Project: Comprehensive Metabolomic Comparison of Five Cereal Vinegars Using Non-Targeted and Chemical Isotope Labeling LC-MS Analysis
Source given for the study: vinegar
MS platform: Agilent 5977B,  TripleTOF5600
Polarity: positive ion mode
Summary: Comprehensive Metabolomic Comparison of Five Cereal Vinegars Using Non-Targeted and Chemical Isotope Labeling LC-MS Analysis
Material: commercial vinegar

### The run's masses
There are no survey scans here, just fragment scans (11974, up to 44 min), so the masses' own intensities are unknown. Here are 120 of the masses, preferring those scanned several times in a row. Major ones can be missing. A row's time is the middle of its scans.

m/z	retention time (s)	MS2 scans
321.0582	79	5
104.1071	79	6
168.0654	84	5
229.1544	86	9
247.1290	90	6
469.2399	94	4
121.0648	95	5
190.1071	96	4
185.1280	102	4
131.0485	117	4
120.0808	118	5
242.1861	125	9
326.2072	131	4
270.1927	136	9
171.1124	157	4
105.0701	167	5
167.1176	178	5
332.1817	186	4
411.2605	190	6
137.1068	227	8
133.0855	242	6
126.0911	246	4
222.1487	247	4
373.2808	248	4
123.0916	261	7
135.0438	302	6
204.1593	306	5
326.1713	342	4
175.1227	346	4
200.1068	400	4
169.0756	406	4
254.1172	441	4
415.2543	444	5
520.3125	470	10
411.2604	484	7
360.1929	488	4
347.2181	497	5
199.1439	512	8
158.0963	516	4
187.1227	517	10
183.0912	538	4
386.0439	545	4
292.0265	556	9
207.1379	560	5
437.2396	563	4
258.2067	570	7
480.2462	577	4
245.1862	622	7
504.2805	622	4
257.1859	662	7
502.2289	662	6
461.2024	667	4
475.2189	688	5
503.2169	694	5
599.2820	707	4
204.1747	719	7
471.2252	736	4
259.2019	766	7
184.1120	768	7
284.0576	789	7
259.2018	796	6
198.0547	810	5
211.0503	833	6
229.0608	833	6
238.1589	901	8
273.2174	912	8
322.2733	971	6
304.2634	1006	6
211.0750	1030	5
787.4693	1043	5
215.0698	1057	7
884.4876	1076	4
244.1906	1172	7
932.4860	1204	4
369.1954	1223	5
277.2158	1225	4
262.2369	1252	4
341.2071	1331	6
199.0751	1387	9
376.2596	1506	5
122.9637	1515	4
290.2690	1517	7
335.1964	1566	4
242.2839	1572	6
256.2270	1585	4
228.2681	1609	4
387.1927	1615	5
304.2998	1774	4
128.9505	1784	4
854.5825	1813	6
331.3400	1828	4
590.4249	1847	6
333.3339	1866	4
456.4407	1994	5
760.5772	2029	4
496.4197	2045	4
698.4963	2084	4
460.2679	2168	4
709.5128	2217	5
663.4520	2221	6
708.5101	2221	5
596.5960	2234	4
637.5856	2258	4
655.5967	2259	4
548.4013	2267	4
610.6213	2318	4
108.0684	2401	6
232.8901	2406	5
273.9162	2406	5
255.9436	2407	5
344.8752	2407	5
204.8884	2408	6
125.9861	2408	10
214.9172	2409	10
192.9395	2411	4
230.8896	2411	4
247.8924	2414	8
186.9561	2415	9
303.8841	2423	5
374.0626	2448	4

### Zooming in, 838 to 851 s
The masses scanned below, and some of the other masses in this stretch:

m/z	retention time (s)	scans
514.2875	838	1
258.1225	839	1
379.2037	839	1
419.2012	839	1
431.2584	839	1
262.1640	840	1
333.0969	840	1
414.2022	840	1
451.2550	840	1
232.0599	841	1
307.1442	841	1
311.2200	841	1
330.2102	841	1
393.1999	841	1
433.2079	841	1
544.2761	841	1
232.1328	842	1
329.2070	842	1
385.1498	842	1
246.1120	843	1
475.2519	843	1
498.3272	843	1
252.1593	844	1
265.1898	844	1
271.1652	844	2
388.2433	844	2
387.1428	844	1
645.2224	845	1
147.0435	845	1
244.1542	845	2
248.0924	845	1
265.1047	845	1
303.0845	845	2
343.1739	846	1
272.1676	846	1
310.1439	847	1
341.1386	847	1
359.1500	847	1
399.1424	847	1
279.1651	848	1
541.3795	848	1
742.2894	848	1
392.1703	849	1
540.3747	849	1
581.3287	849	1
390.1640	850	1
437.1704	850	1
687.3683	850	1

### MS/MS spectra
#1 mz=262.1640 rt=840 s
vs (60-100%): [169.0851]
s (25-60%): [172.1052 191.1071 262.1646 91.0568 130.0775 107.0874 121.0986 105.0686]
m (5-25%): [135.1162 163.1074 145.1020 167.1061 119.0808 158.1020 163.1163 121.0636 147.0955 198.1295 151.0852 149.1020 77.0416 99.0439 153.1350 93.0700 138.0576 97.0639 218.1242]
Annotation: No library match. Formula: undetermined. Fragments with one fitting formula: 145.1020 C11H13+, 93.0700 C7H9+.

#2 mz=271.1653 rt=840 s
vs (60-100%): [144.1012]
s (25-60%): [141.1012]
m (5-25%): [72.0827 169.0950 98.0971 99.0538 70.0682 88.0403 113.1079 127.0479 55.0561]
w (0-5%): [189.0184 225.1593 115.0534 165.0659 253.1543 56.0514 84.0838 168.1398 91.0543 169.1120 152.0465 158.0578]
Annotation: Ion C13H23N2O4+, likely [M+H]+ of C13H22N2O4; structure open. Likely class: Carboxylic acids and derivatives.
Assigned peaks:
225.1593: C12H21N2O2+ loss of CH2O2
144.1012: C7H14NO2+ loss of C6H9NO2
113.1079: C6H13N2+ loss of C7H10O4
98.0971: C6H12N+ loss of C7H11NO4
88.0403: C3H6NO2+ loss of C10H17NO2

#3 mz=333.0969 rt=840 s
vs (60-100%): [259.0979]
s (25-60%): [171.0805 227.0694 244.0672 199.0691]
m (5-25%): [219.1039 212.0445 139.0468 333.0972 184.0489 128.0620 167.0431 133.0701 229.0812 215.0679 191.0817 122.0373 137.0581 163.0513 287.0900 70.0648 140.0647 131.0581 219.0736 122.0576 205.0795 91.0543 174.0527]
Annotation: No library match. Formula: undetermined. Mass differences fit C2H2O3 to 259.0979. Fragments with one fitting formula: 91.0543 C7H7+, 70.0648 C4H8N+.

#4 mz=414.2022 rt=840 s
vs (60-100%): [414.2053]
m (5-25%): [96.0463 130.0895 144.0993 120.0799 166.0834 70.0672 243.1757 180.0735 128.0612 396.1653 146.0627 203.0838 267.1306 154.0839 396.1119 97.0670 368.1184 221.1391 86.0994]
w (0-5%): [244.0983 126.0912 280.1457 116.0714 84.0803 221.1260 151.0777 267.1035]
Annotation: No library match. Formula: undetermined. Fragments with one fitting formula: 116.0714 C5H10NO2+, 84.0803 C5H10N+. Commonly read as 84.0803 (lysine or pipecolate immonium), though other structures fit.

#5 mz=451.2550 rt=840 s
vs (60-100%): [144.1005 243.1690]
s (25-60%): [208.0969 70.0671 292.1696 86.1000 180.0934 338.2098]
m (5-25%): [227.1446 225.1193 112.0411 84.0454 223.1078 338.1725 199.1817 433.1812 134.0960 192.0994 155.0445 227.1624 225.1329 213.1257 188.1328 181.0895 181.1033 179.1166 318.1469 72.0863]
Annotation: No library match. Formula: undetermined. Fragments with one fitting formula: 134.0960 C9H12N+, 84.0454 C4H6NO+. Commonly read as 84.0454 (glutamate or glutamine fragment), though other structures fit.

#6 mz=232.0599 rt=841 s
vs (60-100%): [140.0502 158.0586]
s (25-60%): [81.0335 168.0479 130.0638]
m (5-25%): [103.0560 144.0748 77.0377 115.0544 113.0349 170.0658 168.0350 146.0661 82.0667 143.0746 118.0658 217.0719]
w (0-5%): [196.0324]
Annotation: Best ion formula, uncertain: C12H10NO4+.

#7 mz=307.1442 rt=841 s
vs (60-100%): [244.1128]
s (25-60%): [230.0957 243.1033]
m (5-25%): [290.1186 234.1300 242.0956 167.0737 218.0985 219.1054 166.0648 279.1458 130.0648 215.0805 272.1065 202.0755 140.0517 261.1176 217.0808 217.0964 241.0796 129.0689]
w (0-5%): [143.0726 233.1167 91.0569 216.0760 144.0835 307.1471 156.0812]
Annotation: Composition C19H19N2O2+; not identified further.
Assigned peaks:
307.1471: C19H19N2O2+ (precursor)
290.1186: C19H16NO2+ loss of NH3
272.1065: C19H14NO+ loss of H2O + NH3
244.1128: C18H14N+ loss of CH5NO2
243.1033: C18H13N+•
242.0956: C18H12N+
230.0957: C17H12N+ loss of C2H7NO2
219.1054: C16H13N+•
217.0964: C12H13N2O2+ loss of C7H6
215.0805: C12H11N2O2+ loss of C7H8
167.0737: C12H9N+•
166.0648: C12H8N+ loss of C7H11NO2
130.0648: C9H8N+ loss of C10H11NO2

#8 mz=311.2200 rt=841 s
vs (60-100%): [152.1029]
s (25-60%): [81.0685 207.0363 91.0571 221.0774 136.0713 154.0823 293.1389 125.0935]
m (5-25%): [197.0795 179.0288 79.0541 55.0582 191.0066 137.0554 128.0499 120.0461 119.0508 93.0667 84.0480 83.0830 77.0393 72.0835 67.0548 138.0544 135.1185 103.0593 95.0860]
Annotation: Best ion formula, uncertain: C18H31O4+. The call may need more than this one scan. Some main peaks are unassigned, so the spectrum may be mixed.

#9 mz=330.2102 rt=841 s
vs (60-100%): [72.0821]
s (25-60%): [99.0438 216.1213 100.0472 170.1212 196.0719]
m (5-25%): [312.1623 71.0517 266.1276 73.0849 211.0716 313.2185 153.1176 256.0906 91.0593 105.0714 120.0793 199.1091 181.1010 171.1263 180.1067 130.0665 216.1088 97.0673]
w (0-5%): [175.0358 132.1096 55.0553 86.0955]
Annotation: Best ion formula, uncertain: C16H29N2O5+. The selected precursor is its M+1 isotope peak.

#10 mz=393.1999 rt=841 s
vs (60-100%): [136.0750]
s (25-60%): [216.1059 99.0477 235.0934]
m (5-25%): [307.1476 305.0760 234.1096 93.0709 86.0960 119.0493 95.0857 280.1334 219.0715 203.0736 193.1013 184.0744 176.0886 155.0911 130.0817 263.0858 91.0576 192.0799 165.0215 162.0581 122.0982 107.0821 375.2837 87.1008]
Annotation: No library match. Formula: undetermined. Fragments with one fitting formula: 95.0857 C7H11+, 93.0709 C7H9+, 86.0960 C5H12N+.

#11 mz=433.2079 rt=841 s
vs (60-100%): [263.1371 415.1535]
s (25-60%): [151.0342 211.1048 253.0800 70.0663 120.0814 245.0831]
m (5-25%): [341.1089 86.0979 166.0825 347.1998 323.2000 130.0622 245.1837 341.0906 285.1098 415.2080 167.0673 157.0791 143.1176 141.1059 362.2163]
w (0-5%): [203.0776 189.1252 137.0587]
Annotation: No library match. Formula: undetermined. Fragments with one fitting formula: 120.0814 C8H10N+, 70.0663 C4H8N+. Commonly read as 120.0814 (phenylalanine immonium), 70.0663 (proline immonium), though other structures fit.

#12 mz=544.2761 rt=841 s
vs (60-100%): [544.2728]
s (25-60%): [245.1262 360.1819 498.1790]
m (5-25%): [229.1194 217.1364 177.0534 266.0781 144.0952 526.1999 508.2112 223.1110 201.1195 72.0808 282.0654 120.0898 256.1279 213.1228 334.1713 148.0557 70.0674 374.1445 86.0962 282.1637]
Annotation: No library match. Formula: undetermined. Fragments with one fitting formula: 86.0962 C5H12N+, 72.0808 C4H10N+.

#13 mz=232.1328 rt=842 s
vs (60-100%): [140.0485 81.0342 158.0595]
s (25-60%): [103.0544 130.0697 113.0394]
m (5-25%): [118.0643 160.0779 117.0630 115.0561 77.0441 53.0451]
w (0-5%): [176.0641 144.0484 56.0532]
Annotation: Best ion formula, uncertain: C14H18NO2+.
Assigned peaks:
158.0595: C10H8NO+ loss of C4H10O
118.0643: C8H8N+ loss of C6H10O2
113.0394: C9H5+ loss of C5H13NO2
103.0544: C8H7+ loss of C6H11NO2
81.0342: C5H5O+ loss of C9H13NO

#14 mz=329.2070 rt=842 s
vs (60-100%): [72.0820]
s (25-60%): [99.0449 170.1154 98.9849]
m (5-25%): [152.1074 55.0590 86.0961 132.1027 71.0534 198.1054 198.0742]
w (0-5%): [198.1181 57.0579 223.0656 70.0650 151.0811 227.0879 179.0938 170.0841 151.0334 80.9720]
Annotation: Ion C16H29N2O5+, likely [M+H]+ of C16H28N2O5; structure open. Likely class: Carboxylic acids and derivatives.
Assigned peaks:
152.1074: C9H14NO+ loss of C7H15NO4
132.1027: C6H14NO2+ loss of C10H15NO3
99.0449: C5H7O2+
86.0961: C5H12N+
72.0820: C4H10N+
Ranked candidates for C16H28N2O5 [M+H]+:
17% CC(=O)CCC(=O)NC(C(=O)NC(CC(C)C)C(=O)O)C(C)C (in silico)
83% other

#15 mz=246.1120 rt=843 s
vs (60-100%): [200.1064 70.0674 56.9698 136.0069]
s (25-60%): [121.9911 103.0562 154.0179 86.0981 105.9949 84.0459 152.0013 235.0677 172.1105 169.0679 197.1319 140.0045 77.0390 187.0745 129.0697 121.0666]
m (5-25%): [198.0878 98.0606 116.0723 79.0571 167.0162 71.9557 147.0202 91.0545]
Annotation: Composition C14H16NO3+; not identified further. Some main peaks are unassigned, so the spectrum may be mixed.

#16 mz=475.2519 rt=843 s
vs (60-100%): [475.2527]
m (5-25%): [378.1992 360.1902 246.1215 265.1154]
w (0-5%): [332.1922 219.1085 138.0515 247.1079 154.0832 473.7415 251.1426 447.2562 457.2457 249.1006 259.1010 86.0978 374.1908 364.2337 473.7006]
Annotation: Ion C22H36N4NaO6+, likely [M+Na]+ of C22H36N4O6; structure open. Likely class: Polypeptides.
Assigned peaks:
475.2527: C22H36N4NaO6+ (precursor)
447.2562: C21H36N4NaO5+ loss of CO
378.1992: C17H29N3NaO5+ loss of C5H7NO
247.1079: C13H15N2O3+
246.1215: C11H17N3NaO2+
219.1085: C7H15N4O4+

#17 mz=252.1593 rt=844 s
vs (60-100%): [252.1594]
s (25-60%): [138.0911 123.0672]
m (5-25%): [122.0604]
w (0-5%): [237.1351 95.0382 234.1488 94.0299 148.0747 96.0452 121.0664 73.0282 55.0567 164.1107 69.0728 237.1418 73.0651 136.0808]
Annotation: Ion C14H22NO3+, likely [M+H]+ of C14H21NO3; structure open.
Assigned peaks:
252.1594: C14H22NO3+ (precursor)
234.1488: C14H20NO2+ loss of H2O
138.0911: C8H12NO+ loss of C6H10O2
123.0672: C7H9NO+•
122.0604: C7H8NO+ loss of C7H14O2
94.0299: C5H4NO+ loss of C9H18O2

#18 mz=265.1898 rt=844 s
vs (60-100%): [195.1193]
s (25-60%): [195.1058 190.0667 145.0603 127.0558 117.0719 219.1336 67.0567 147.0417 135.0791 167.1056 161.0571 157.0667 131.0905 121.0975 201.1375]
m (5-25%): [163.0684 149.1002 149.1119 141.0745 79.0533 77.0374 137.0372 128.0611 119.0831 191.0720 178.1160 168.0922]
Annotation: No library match. Formula: undetermined.

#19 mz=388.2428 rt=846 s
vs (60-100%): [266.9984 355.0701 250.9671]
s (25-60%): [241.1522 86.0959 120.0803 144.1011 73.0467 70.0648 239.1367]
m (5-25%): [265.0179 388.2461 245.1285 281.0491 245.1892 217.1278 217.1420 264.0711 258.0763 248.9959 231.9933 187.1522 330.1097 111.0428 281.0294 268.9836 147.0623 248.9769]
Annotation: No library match. Formula: undetermined. Fragments with one fitting formula: 120.0803 C8H10N+, 86.0959 C5H12N+, 70.0648 C4H8N+. Commonly read as 120.0803 (phenylalanine immonium), 86.0959 (leucine or isoleucine immonium), 70.0648 (proline immonium), though other structures fit.

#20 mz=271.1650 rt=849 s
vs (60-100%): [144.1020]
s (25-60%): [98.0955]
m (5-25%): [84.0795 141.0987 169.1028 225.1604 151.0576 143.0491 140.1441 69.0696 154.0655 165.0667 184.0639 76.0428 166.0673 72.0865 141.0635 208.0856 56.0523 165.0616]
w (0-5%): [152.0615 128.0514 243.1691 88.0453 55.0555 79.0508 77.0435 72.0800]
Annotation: Ion C13H23N2O4+, likely [M+H]+ of C13H22N2O4; structure open. Likely class: Carboxylic acids and derivatives.
Assigned peaks:
243.1691: C12H23N2O3+ loss of CO
225.1604: C12H21N2O2+ loss of CH2O2
154.0655: C11H8N+
144.1020: C7H14NO2+ loss of C6H9NO2
143.0491: C10H7O+
140.1441: C9H18N+ loss of C4H5NO4
98.0955: C6H12N+ loss of C7H11NO4
69.0696: C5H9+

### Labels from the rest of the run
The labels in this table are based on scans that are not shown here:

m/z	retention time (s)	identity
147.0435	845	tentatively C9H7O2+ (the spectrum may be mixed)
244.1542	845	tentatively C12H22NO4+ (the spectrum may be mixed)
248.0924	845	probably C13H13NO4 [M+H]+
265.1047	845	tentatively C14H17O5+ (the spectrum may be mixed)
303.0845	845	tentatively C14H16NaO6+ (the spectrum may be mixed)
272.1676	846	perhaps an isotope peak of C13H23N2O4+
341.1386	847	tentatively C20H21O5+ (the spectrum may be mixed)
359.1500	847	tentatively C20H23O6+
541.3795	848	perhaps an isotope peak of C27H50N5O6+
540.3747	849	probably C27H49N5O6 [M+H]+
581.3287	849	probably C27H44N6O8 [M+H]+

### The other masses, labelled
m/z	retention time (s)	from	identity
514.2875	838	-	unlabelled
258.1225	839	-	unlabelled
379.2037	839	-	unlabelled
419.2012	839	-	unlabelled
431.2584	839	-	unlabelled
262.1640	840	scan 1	unlabelled
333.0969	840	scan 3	unlabelled
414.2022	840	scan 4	unlabelled
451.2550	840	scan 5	unlabelled
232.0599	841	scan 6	tentatively C12H10NO4+
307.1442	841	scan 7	C19H19N2O2+
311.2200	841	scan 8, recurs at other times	tentatively C18H31O4+ (the spectrum may be mixed) (perhaps background, or a peak's tail)
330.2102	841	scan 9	perhaps an isotope peak of C16H29N2O5+
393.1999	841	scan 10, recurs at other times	unlabelled (perhaps background, or a peak's tail)
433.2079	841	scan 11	unlabelled
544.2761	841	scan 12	unlabelled
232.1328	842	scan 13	tentatively C14H18NO2+
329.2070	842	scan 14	probably C16H28N2O5 [M+H]+
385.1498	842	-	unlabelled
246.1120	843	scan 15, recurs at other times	probably C14H16NO3+ (the spectrum may be mixed) (perhaps background, or a peak's tail)
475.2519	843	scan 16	probably C22H36N4O6 [M+Na]+
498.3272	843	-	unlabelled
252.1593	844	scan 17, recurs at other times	probably C14H21NO3 [M+H]+ (perhaps background, or a peak's tail)
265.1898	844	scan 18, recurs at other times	unlabelled (perhaps background, or a peak's tail)
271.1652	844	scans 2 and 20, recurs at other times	probably C13H22N2O4 [M+H]+ (perhaps background, or a peak's tail)
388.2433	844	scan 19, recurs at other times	unlabelled (perhaps background, or a peak's tail)
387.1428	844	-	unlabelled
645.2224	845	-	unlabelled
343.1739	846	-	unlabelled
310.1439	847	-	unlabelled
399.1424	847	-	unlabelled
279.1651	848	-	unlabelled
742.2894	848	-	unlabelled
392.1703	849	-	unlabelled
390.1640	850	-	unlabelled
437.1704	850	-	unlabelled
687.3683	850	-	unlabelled